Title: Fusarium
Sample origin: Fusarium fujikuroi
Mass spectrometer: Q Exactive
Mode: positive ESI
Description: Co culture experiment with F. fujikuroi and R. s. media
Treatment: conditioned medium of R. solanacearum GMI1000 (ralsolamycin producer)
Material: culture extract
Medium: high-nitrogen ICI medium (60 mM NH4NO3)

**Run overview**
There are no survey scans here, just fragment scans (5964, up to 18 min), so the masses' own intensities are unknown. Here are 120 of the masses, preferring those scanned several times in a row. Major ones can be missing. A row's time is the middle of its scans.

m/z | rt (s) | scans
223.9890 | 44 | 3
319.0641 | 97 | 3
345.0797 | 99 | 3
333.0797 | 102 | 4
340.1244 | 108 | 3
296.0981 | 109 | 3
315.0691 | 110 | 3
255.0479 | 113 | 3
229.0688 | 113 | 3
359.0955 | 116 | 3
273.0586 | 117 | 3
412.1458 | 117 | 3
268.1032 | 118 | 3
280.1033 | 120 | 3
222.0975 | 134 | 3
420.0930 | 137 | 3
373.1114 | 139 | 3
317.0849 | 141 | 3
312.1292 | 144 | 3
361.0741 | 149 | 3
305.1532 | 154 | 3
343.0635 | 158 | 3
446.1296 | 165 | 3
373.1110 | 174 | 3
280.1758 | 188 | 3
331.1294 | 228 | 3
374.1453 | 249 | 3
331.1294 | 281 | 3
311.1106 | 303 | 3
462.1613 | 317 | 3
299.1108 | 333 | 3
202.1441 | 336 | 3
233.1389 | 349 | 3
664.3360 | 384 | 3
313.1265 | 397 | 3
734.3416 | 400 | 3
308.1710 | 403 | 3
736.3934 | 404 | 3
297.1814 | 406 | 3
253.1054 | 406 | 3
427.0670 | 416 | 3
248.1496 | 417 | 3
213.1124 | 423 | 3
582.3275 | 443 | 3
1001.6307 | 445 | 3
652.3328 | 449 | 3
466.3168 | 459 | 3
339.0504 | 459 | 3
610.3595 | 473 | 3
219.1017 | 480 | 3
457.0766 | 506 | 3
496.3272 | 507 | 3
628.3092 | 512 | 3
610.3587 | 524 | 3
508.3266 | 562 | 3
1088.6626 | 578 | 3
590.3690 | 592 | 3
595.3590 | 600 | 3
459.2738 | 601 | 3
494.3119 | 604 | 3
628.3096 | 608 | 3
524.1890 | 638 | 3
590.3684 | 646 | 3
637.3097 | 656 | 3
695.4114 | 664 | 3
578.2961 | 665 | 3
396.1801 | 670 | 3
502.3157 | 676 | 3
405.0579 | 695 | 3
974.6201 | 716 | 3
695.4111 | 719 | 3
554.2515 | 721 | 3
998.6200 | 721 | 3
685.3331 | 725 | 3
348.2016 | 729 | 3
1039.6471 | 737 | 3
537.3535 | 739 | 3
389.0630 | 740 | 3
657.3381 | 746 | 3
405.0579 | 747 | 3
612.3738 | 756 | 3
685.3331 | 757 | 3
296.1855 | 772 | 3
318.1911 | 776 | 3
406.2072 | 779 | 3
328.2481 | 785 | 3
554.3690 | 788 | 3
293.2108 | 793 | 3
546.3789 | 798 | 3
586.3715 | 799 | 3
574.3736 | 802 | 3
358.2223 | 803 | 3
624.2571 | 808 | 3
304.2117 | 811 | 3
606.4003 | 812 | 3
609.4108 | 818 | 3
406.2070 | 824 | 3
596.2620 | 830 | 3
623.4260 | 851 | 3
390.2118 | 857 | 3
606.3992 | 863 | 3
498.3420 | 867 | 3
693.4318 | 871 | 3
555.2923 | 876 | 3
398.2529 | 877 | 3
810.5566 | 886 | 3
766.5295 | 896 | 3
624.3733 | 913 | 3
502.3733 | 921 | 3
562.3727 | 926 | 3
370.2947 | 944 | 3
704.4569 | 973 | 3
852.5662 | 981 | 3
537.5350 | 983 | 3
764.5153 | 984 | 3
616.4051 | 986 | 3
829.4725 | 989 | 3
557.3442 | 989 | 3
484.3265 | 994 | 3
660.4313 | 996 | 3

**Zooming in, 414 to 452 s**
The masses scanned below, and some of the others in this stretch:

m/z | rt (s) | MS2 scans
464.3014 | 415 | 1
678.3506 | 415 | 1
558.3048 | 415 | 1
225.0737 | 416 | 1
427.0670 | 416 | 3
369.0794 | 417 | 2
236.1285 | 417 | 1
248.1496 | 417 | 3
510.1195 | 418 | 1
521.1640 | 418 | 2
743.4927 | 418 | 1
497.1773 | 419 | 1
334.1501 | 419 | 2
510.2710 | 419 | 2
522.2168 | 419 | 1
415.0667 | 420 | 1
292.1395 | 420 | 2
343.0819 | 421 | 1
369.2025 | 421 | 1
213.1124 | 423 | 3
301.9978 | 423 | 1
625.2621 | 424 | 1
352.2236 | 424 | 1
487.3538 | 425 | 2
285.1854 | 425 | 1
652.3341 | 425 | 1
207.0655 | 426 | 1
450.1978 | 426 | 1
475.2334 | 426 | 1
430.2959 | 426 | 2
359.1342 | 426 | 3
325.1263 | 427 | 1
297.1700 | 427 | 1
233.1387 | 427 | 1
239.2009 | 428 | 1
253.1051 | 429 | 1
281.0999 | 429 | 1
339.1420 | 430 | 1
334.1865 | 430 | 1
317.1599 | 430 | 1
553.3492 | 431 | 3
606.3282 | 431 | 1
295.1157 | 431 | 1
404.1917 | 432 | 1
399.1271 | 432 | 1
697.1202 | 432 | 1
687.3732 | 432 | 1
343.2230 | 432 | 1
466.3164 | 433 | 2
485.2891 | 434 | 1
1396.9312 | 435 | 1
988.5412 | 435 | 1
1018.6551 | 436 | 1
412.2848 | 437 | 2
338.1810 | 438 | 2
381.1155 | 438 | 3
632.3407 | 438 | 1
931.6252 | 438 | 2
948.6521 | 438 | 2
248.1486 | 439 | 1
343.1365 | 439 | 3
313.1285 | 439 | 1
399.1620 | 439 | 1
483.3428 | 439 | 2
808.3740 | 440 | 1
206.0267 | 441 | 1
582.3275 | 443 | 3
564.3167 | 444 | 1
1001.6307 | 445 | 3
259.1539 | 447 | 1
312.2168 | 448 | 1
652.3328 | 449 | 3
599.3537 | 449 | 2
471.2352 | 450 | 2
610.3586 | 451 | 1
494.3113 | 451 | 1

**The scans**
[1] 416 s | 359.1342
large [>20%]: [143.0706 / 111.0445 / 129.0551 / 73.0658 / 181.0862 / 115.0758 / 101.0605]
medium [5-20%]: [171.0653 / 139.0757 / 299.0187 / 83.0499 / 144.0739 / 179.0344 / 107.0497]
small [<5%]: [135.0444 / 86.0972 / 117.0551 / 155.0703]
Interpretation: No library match. Candidate ion formulas, none certain: C16H23O9+ 0.64; C17H19N4O5+ 0.31. The first would be C16H22O9 as [M+H]+. If C16H23O9+: peaks explained: 181.0862 C10H13O3+, 179.0344 C9H7O4+, 171.0653 C8H11O4+, 155.0703 C8H11O3+, 139.0757 C8H11O2+, 135.0444 C8H7O2+, 129.0551 C6H9O3+, 117.0551 C5H9O3+, 115.0758 C6H11O2+, 111.0445 C6H7O2+, 107.0497 C7H7O+, 101.0605 C5H9O2+, 83.0499 C5H7O+, 73.0658 C4H9O+.

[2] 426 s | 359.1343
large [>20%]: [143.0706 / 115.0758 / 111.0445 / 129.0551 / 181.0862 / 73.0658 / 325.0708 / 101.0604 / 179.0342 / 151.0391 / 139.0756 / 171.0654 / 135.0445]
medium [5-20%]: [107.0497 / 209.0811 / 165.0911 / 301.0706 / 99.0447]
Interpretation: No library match. Candidate ion formulas, none certain: C16H23O9+ 0.51; C17H19N4O5+ 0.13. The first would be C16H22O9 as [M+H]+. If C16H23O9+: fragments: 209.0811 C11H13O4+, 181.0862 C10H13O3+, 179.0342 C9H7O4+, 171.0654 C8H11O4+, 165.0911 C10H13O2+, 151.0391 C8H7O3+, 139.0756 C8H11O2+, 135.0445 C8H7O2+, 129.0551 C6H9O3+, 115.0758 C6H11O2+, 111.0445 C6H7O2+, 107.0497 C7H7O+, 101.0604 C5H9O2+, 99.0447 C5H7O2+, 73.0658 C4H9O+.

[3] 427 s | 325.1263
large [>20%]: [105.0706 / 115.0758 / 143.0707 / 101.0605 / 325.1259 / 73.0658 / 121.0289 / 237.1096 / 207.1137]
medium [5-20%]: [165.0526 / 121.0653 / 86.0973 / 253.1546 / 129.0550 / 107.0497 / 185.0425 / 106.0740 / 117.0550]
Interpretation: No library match. No formula scored well. Fragments with one fitting formula: 129.0550 C6H9O3+, 121.0653 C8H9O+, 117.0550 C5H9O3+, 115.0758 C6H11O2+, 107.0497 C7H7O+, 105.0706 C8H9+, 101.0605 C5H9O2+, 86.0973 C5H12N+. Often a marker: 86.0973 (leucine or isoleucine immonium); isomers are possible.

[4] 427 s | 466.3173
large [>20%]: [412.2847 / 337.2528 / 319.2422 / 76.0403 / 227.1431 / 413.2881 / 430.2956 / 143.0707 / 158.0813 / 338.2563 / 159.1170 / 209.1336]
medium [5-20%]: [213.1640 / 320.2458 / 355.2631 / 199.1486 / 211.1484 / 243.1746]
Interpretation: Formula C26H43NO6, ion [M+H]+. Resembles glycocholic acid (CC(CCC(=O)NCC(=O)O)C1CCC2C3C(O)CC4CC(O)CCC4(C)C3CC(O)C12C) but not peak for peak; possibly an isomer. Could also be glycohyocholic acid (CC(CCC(=O)NCC(=O)O)C1CCC2C3C(O)C(O)C4CC(O)CCC4(C)C3CCC12C).
Annotated peaks: 76.0403: C2H6NO2+; 158.0813: C7H12NO3+; 159.1170: C12H15+; 199.1486: C15H19+; 209.1336: C16H17+; 211.1484: C16H19+; 213.1640: C16H21+; 227.1431: C16H19O+; 243.1746: C17H23O+; 319.2422: C24H31+; 337.2528: C24H33O+; 412.2847: C26H38NO3+ (loss of 3 H2O); 430.2956: C26H40NO4+ (loss of 2 H2O)

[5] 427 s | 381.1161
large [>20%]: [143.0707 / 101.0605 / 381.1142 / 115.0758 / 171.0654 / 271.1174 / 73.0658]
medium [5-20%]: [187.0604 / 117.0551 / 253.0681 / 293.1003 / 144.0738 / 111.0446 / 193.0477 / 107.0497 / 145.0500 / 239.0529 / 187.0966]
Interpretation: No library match. Candidate ion formulas, none certain: C16H22NaO9+ 0.15. Fragments with one fitting formula: 117.0551 C5H9O3+, 115.0758 C6H11O2+, 111.0446 C6H7O2+, 107.0497 C7H7O+, 101.0605 C5H9O2+.

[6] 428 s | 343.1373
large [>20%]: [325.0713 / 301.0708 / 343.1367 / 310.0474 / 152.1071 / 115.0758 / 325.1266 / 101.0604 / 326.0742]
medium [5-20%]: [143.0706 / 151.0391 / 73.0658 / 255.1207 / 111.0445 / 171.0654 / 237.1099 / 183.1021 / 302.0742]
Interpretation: Ion formula probably C14H24NaO8+. Another ion of the same compound would help confirm this. Some main peaks are unassigned, so the spectrum may be mixed.

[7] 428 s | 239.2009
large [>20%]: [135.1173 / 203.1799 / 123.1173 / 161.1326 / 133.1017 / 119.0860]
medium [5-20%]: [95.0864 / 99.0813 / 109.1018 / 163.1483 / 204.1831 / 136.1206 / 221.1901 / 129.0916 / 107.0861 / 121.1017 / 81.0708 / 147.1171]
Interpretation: C15H27O2+; most likely C15H26O2 as [M+H]+. No structure assigned.
Possible structures for C15H26O2 [M+H]+ (probability): Bisabolol oxide A, CC1=CCC(C2(C)CCC(O)C(C)(C)O2)CC1: 0.22; Bisabolol oxide B, CC1=CCC(C2(C)CCC(C(C)(C)O)O2)CC1: 0.07; Armillariol A, CC1=CCC(C(C)=CCC(O)C(C)(C)O)CC1: 0.05; something else: 0.66
Annotated peaks: 81.0708: C6H9+ (loss of C9H18O2); 95.0864: C7H11+ (loss of C8H16O2); 99.0813: C6H11O+ (loss of C9H16O); 107.0861: C8H11+ (loss of C7H16O2); 109.1018: C8H13+ (loss of C7H14O2); 119.0860: C9H11+; 121.1017: C9H13+ (loss of C6H14O2); 123.1173: C9H15+ (loss of C6H12O2); 129.0916: C7H13O2+ (loss of C8H14); 135.1173: C10H15+ (loss of C5H12O2); 161.1326: C12H17+; 163.1483: C12H19+ (loss of C3H8O2); 203.1799: C15H23+ (loss of 2 H2O); 221.1901: C15H25O+ (loss of H2O)

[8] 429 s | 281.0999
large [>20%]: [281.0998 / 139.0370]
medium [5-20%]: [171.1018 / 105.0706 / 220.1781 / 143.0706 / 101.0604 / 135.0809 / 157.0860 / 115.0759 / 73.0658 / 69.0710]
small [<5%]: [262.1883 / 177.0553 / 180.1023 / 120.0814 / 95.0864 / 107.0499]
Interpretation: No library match. No formula scored well. Fragments with one fitting formula: 135.0809 C9H11O+, 120.0814 C8H10N+, 115.0759 C6H11O2+, 107.0499 C7H7O+, 105.0706 C8H9+, 101.0604 C5H9O2+, 95.0864 C7H11+. Often a marker: 120.0814 (phenylalanine immonium); isomers are possible.

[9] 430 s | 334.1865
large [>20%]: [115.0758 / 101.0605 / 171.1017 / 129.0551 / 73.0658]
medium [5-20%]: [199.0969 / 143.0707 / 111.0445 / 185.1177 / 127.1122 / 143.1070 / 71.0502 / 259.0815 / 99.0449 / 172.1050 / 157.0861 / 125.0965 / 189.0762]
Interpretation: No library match. Candidate ion formulas, none certain: C15H28NO7+ 0.49. Fragments with one fitting formula: 143.1070 C8H15O2+, 129.0551 C6H9O3+, 127.1122 C8H15O+, 125.0965 C8H13O+, 115.0758 C6H11O2+, 111.0445 C6H7O2+, 101.0605 C5H9O2+, 99.0449 C5H7O2+.

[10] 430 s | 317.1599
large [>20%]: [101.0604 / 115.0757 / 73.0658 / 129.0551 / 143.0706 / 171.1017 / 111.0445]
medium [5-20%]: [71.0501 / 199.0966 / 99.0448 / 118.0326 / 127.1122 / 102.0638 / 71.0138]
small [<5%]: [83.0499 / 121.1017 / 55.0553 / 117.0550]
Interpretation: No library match. No formula scored well. Mass differences fit C6H10O4 to 171.1017. Fragments with one fitting formula: 129.0551 C6H9O3+, 127.1122 C8H15O+, 115.0757 C6H11O2+, 111.0445 C6H7O2+, 101.0604 C5H9O2+, 99.0448 C5H7O2+.

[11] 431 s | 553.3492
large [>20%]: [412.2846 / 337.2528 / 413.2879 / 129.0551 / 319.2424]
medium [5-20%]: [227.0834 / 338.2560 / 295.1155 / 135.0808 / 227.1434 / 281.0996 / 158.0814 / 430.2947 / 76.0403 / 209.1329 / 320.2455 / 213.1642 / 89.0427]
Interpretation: Ion formula probably C29H49N2O8+.
Annotated peaks: 76.0403: C2H6NO2+; 129.0551: C6H9O3+; 135.0808: C9H11O+; 158.0814: C7H12NO3+; 209.1329: C16H17+; 213.1642: C16H21+; 227.1434: C16H19O+; 281.0996: C9H17N2O8+; 295.1155: C10H19N2O8+; 412.2846: C26H38NO3+

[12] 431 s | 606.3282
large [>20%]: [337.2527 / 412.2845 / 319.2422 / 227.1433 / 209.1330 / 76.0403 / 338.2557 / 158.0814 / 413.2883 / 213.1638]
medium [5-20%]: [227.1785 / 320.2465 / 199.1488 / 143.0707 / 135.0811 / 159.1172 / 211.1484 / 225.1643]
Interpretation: Ion formula probably C32H48NO10+.
Annotated peaks: 76.0403: C2H6NO2+; 135.0811: C9H11O+; 158.0814: C7H12NO3+; 159.1172: C12H15+; 199.1488: C15H19+; 209.1330: C16H17+; 211.1484: C16H19+; 213.1638: C16H21+; 225.1643: C17H21+; 227.1433: C16H19O+; 319.2422: C24H31+; 337.2527: C24H33O+; 412.2845: C26H38NO3+ (loss of C6H10O7)

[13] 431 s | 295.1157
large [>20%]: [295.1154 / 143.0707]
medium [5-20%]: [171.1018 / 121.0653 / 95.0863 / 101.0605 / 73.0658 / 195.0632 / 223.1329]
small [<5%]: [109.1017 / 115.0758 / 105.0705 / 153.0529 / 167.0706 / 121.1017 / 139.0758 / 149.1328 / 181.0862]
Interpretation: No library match. No formula scored well. Fragments with one fitting formula: 121.1017 C9H13+, 121.0653 C8H9O+, 115.0758 C6H11O2+, 109.1017 C8H13+, 105.0705 C8H9+, 101.0605 C5H9O2+, 95.0863 C7H11+.

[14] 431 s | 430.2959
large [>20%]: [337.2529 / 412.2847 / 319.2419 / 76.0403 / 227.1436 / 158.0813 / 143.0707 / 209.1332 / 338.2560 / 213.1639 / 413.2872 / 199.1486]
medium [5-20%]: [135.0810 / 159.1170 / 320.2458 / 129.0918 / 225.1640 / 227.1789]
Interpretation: The ion is C26H40NO4+.
Annotated peaks: 76.0403: C2H6NO2+; 129.0918: C7H13O2+; 135.0810: C9H11O+; 158.0813: C7H12NO3+; 159.1170: C12H15+; 199.1486: C15H19+; 209.1332: C16H17+; 213.1639: C16H21+; 225.1640: C17H21+; 227.1436: C16H19O+; 319.2419: C24H31+; 337.2529: C24H33O+ (loss of C2H7NO3); 412.2847: C26H38NO3+ (loss of H2O)

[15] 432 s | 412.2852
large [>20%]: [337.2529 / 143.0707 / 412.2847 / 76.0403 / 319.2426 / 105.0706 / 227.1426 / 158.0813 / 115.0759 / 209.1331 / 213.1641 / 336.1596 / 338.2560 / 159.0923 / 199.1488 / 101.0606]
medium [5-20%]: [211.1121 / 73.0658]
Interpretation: The ion is C26H38NO3+. Another ion of the same compound would help confirm this.
Annotated peaks: 73.0658: C4H9O+; 76.0403: C2H6NO2+; 101.0606: C5H9O2+; 105.0706: C8H9+; 115.0759: C6H11O2+; 158.0813: C7H12NO3+; 199.1488: C15H19+; 209.1331: C16H17+; 211.1121: C15H15O+; 213.1641: C16H21+ (loss of C10H17NO3); 319.2426: C24H31+ (loss of C2H7NO3); 337.2529: C24H33O+ (loss of C2H5NO2); 412.2847: precursor

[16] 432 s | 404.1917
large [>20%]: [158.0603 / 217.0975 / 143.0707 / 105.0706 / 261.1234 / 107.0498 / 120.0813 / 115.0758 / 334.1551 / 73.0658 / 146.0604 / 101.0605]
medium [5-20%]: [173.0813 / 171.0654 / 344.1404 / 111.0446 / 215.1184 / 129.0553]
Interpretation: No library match. No formula scored well. Fragments with one fitting formula: 129.0553 C6H9O3+, 120.0813 C8H10N+, 115.0758 C6H11O2+, 111.0446 C6H7O2+, 107.0498 C7H7O+, 105.0706 C8H9+, 101.0605 C5H9O2+. Often a marker: 120.0813 (phenylalanine immonium); isomers are possible.

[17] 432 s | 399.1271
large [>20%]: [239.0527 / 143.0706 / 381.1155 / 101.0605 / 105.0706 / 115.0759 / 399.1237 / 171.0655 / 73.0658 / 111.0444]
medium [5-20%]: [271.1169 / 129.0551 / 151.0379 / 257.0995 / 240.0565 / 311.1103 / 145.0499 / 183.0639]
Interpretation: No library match. No formula scored well. Fragments with one fitting formula: 129.0551 C6H9O3+, 115.0759 C6H11O2+, 111.0444 C6H7O2+, 105.0706 C8H9+, 101.0605 C5H9O2+.

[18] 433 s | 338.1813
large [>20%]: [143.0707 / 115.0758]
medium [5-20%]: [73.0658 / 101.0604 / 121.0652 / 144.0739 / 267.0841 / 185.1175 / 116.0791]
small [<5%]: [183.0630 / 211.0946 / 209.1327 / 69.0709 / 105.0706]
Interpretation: Ion formula probably C14H28NO8+. Another ion of the same compound would help confirm this.
Annotated peaks: 73.0658: C4H9O+; 101.0604: C5H9O2+; 115.0758: C6H11O2+; 121.0652: C8H9O+; 185.1175: C10H17O3+ (loss of C4H11NO5)

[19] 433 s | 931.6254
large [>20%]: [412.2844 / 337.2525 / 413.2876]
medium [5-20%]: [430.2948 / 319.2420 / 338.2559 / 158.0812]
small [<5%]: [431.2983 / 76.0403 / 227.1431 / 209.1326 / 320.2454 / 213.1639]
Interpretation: The ion is C52H87N2O12+. Class: Steroids and steroid derivatives.
Annotated peaks: 76.0403: C2H6NO2+; 158.0812: C7H12NO3+; 227.1431: C16H19O+; 319.2420: C24H31+; 337.2525: C24H33O+; 412.2844: C26H38NO3+

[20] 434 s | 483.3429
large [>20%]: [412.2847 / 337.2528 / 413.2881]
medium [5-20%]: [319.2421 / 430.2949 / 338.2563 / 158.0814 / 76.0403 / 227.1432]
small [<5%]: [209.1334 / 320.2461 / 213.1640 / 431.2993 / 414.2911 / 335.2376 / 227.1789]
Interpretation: Tentatively glycocholic acid, CC(CCC(=O)NCC(=O)O)C1CCC2C3C(O)CC4CC(O)CCC4(C)C3CC(O)C12C (C26H43NO6, [M+NH4]+). Class: Steroids and steroid derivatives.
Possible structures for C26H43NO6 [M+NH4]+ (probability): glycocholic acid, CC(CCC(=O)NCC(=O)O)C1CCC2C3C(O)CC4CC(O)CCC4(C)C3CC(O)C12C: 0.68; CC(CCC(=O)NCC(=O)O)C1CCC2C3(O)CCC4CC(O)CCC4(C)C3CC(O)C12C: 0.04; glycohyocholic acid, CC(CCC(=O)NCC(=O)O)C1CCC2C3C(O)C(O)C4CC(O)CCC4(C)C3CCC12C: 0.03; something else: 0.25
Annotated peaks: 76.0403: C2H6NO2+; 158.0814: C7H12NO3+; 209.1334: C16H17+; 227.1432: C16H19O+; 319.2421: C24H31+; 337.2528: C24H33O+; 412.2847: C26H38NO3+; 430.2949: C26H40NO4+ (loss of 2 H2O + NH3)

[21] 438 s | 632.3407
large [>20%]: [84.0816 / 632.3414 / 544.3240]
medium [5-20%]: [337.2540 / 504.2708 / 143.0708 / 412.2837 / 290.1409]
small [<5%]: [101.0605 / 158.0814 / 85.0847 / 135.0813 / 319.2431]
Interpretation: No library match. No formula scored well. Fragments with one fitting formula: 84.0816 C5H10N+. Often a marker: 84.0816 (lysine or pipecolate immonium); isomers are possible.

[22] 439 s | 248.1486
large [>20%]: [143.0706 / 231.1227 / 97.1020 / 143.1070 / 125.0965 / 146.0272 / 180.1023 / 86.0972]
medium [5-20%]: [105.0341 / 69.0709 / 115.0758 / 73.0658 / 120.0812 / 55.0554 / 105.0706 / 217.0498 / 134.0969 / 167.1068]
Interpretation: Ion formula probably C11H22NO5+.
Annotated peaks: 55.0554: C4H7+ (loss of C7H15NO5); 69.0709: C5H9+ (loss of C6H13NO5); 73.0658: C4H9O+ (loss of C7H13NO4); 97.1020: C7H13+ (loss of C4H9NO5); 105.0341: C7H5O+; 105.0706: C8H9+; 115.0758: C6H11O2+ (loss of C5H11NO3); 125.0965: C8H13O+ (loss of C3H9NO4); 143.1070: C8H15O2+ (loss of C3H7NO3); 167.1068: C10H15O2+; 180.1023: C10H14NO2+; 231.1227: C11H19O5+ (loss of NH3)

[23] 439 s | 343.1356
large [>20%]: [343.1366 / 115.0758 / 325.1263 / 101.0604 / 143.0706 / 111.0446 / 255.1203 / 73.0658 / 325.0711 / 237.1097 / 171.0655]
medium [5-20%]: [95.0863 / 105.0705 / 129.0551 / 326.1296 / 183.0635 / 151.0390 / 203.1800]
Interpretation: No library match. No formula scored well. Mass differences fit H2O to 325.1263. Fragments with one fitting formula: 129.0551 C6H9O3+, 115.0758 C6H11O2+, 111.0446 C6H7O2+, 105.0705 C8H9+, 101.0604 C5H9O2+, 95.0863 C7H11+.

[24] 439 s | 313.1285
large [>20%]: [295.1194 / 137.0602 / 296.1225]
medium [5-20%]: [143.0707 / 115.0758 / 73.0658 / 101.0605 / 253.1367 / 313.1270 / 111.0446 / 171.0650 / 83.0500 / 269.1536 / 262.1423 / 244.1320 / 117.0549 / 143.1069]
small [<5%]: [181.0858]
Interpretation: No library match. Candidate ion formulas, none certain: C15H21O7+ 0.86; C16H17N4O3+ 0.13. The first would be C15H20O7 as [M+H]+. If C15H21O7+: fragments: 295.1194 C15H19O6+, 181.0858 C10H13O3+, 171.0650 C8H11O4+, 143.1069 C8H15O2+, 137.0602 C8H9O2+, 117.0549 C5H9O3+, 115.0758 C6H11O2+, 111.0446 C6H7O2+, 101.0605 C5H9O2+, 83.0500 C5H7O+, 73.0658 C4H9O+. Mass differences fit H2O to 295.1194.

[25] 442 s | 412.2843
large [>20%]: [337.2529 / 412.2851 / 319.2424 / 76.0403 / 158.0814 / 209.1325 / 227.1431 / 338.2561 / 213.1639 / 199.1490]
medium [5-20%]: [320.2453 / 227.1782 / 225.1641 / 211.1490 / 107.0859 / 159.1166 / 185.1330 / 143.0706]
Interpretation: The ion is C26H38NO3+. Class: Steroids and steroid derivatives. Possibly formed in the source.
Annotated peaks: 76.0403: C2H6NO2+; 107.0859: C8H11+; 158.0814: C7H12NO3+; 159.1166: C12H15+; 185.1330: C14H17+; 199.1490: C15H19+; 209.1325: C16H17+; 211.1490: C16H19+; 213.1639: C16H21+ (loss of C10H17NO3); 225.1641: C17H21+ (loss of C9H17NO3); 227.1431: C16H19O+ (loss of C10H19NO2); 319.2424: C24H31+ (loss of C2H7NO3); 337.2529: C24H33O+ (loss of C2H5NO2); 412.2851: precursor

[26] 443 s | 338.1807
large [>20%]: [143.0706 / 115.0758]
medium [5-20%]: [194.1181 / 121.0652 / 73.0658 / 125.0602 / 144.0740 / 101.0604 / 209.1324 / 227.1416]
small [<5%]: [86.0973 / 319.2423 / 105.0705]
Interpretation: The ion is C14H28NO8+. Another ion of the same compound would help confirm this.
Annotated peaks: 73.0658: C4H9O+; 86.0973: C5H12N+; 101.0604: C5H9O2+; 115.0758: C6H11O2+; 121.0652: C8H9O+; 125.0602: C7H9O2+; 194.1181: C11H16NO2+

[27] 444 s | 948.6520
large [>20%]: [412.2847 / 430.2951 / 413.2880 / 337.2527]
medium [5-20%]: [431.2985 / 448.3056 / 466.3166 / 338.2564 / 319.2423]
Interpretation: Appears at about the same time as scan 20, and together they fit one molecule, C26H43NO6, as [M+NH4]+ there and [2M+NH4]+ here. Tentatively glycocholic acid, CC(CCC(=O)NCC(=O)O)C1CCC2C3C(O)CC4CC(O)CCC4(C)C3CC(O)C12C (C26H43NO6, [2M+NH4]+). Another ion of the same compound would help confirm this.
Annotated peaks: 319.2423: C24H31+; 337.2527: C24H33O+; 412.2847: C26H38NO3+; 430.2951: C26H40NO4+; 448.3056: C26H42NO5+; 466.3166: C26H44NO6+

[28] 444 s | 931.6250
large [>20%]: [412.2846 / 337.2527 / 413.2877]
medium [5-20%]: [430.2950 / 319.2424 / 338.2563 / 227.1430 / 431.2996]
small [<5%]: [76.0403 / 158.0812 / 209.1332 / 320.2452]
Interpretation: Elutes with scan 20, and the two masses fit one molecule, C26H43NO6, as [M+NH4]+ there and [2M+H]+ here. The ion is then C52H87N2O12+.
Annotated peaks: 76.0403: C2H6NO2+; 158.0812: C7H12NO3+; 209.1332: C16H17+; 227.1430: C16H19O+; 319.2424: C24H31+; 337.2527: C24H33O+; 412.2846: C26H38NO3+; 430.2950: C26H40NO4+

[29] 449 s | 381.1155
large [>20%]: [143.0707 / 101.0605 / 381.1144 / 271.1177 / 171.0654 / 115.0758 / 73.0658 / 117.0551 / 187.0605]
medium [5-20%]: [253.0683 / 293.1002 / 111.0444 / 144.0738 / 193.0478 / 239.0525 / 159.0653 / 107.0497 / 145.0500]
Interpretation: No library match. Candidate ion formulas, none certain: C16H22NaO9+ 0.25. Fragments with one fitting formula: 117.0551 C5H9O3+, 115.0758 C6H11O2+, 111.0444 C6H7O2+, 107.0497 C7H7O+, 101.0605 C5H9O2+.

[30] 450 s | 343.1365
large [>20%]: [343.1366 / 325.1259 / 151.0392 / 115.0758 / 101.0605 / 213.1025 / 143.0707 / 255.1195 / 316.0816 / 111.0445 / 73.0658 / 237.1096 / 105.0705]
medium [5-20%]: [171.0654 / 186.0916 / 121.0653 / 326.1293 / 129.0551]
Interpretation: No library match. No formula scored well. Fragments with one fitting formula: 129.0551 C6H9O3+, 121.0653 C8H9O+, 115.0758 C6H11O2+, 111.0445 C6H7O2+, 105.0705 C8H9+, 101.0605 C5H9O2+.

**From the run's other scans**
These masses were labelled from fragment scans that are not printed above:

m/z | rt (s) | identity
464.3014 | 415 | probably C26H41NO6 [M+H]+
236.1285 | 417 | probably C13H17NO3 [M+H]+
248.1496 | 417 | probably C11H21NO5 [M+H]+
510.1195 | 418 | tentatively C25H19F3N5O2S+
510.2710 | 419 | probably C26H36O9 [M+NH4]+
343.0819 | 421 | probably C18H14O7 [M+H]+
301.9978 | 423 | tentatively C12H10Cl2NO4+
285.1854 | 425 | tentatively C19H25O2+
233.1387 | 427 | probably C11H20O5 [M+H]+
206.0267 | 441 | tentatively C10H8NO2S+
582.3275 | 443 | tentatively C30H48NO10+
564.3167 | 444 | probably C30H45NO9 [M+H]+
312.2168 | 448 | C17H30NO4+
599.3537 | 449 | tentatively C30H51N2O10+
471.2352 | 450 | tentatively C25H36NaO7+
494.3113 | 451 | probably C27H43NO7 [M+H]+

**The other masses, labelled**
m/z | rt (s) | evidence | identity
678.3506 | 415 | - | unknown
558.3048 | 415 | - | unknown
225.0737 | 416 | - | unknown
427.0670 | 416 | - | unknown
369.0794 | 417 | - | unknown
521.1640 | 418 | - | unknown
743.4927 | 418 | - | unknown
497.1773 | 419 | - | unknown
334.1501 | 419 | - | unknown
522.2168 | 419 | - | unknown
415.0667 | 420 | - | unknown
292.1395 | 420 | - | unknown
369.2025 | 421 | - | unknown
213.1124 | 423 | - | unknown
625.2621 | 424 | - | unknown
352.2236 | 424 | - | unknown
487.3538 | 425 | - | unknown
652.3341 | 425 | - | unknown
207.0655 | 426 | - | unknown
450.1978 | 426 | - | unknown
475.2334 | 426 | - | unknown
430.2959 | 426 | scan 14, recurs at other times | C26H40NO4+ (perhaps background, or a peak's tail)
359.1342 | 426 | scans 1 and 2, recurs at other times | unknown (perhaps background, or a peak's tail)
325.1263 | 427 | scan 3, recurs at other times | unknown (perhaps background, or a peak's tail)
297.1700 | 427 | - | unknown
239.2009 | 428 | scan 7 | probably C15H26O2 [M+H]+
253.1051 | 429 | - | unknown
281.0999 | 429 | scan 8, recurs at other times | unknown (perhaps background, or a peak's tail)
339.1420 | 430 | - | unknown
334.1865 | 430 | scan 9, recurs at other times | unknown (perhaps background, or a peak's tail)
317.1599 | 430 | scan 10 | unknown
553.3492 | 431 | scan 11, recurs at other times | tentatively C29H49N2O8+ (perhaps background, or a peak's tail)
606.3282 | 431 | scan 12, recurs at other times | tentatively C32H48NO10+ (perhaps background, or a peak's tail)
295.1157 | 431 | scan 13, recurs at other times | unknown (perhaps background, or a peak's tail)
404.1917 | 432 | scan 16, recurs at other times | unknown (perhaps background, or a peak's tail)
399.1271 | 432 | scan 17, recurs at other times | unknown (perhaps background, or a peak's tail)
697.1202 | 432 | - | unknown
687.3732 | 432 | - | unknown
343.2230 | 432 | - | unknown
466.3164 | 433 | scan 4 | tentatively glycocholic acid or an isomer, C26H43NO6 [M+H]+
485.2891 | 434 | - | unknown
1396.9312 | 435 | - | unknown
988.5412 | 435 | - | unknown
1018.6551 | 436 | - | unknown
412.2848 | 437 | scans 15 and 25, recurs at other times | probably C26H38NO3+ (perhaps background, or a peak's tail)
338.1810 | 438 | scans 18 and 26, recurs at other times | tentatively C14H28NO8+ (perhaps background, or a peak's tail)
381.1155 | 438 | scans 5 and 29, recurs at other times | unknown (perhaps background, or a peak's tail)
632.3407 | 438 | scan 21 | unknown
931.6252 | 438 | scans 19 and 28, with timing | probably [2M+H]+ of the molecule that gives 483.3428 (tentatively glycocholic acid)
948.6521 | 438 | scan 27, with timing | probably [2M+NH4]+ of the molecule that gives 483.3428 (tentatively glycocholic acid)
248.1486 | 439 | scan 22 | tentatively C11H22NO5+
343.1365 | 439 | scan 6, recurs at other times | tentatively C14H24NaO8+ (the spectrum may be mixed) (perhaps background, or a peak's tail)
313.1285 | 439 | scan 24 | unknown
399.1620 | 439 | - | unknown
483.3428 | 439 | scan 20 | tentatively glycocholic acid, C26H43NO6 [M+NH4]+
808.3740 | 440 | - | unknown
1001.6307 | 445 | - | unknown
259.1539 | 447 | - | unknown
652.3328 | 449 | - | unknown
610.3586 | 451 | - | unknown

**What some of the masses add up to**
- At 439 s, 3 masses probably come from one molecule, tentatively glycocholic acid (C26H43NO6): 483.3428 [M+NH4]+, 931.6252 [2M+H]+ and 948.6521 [2M+NH4]+.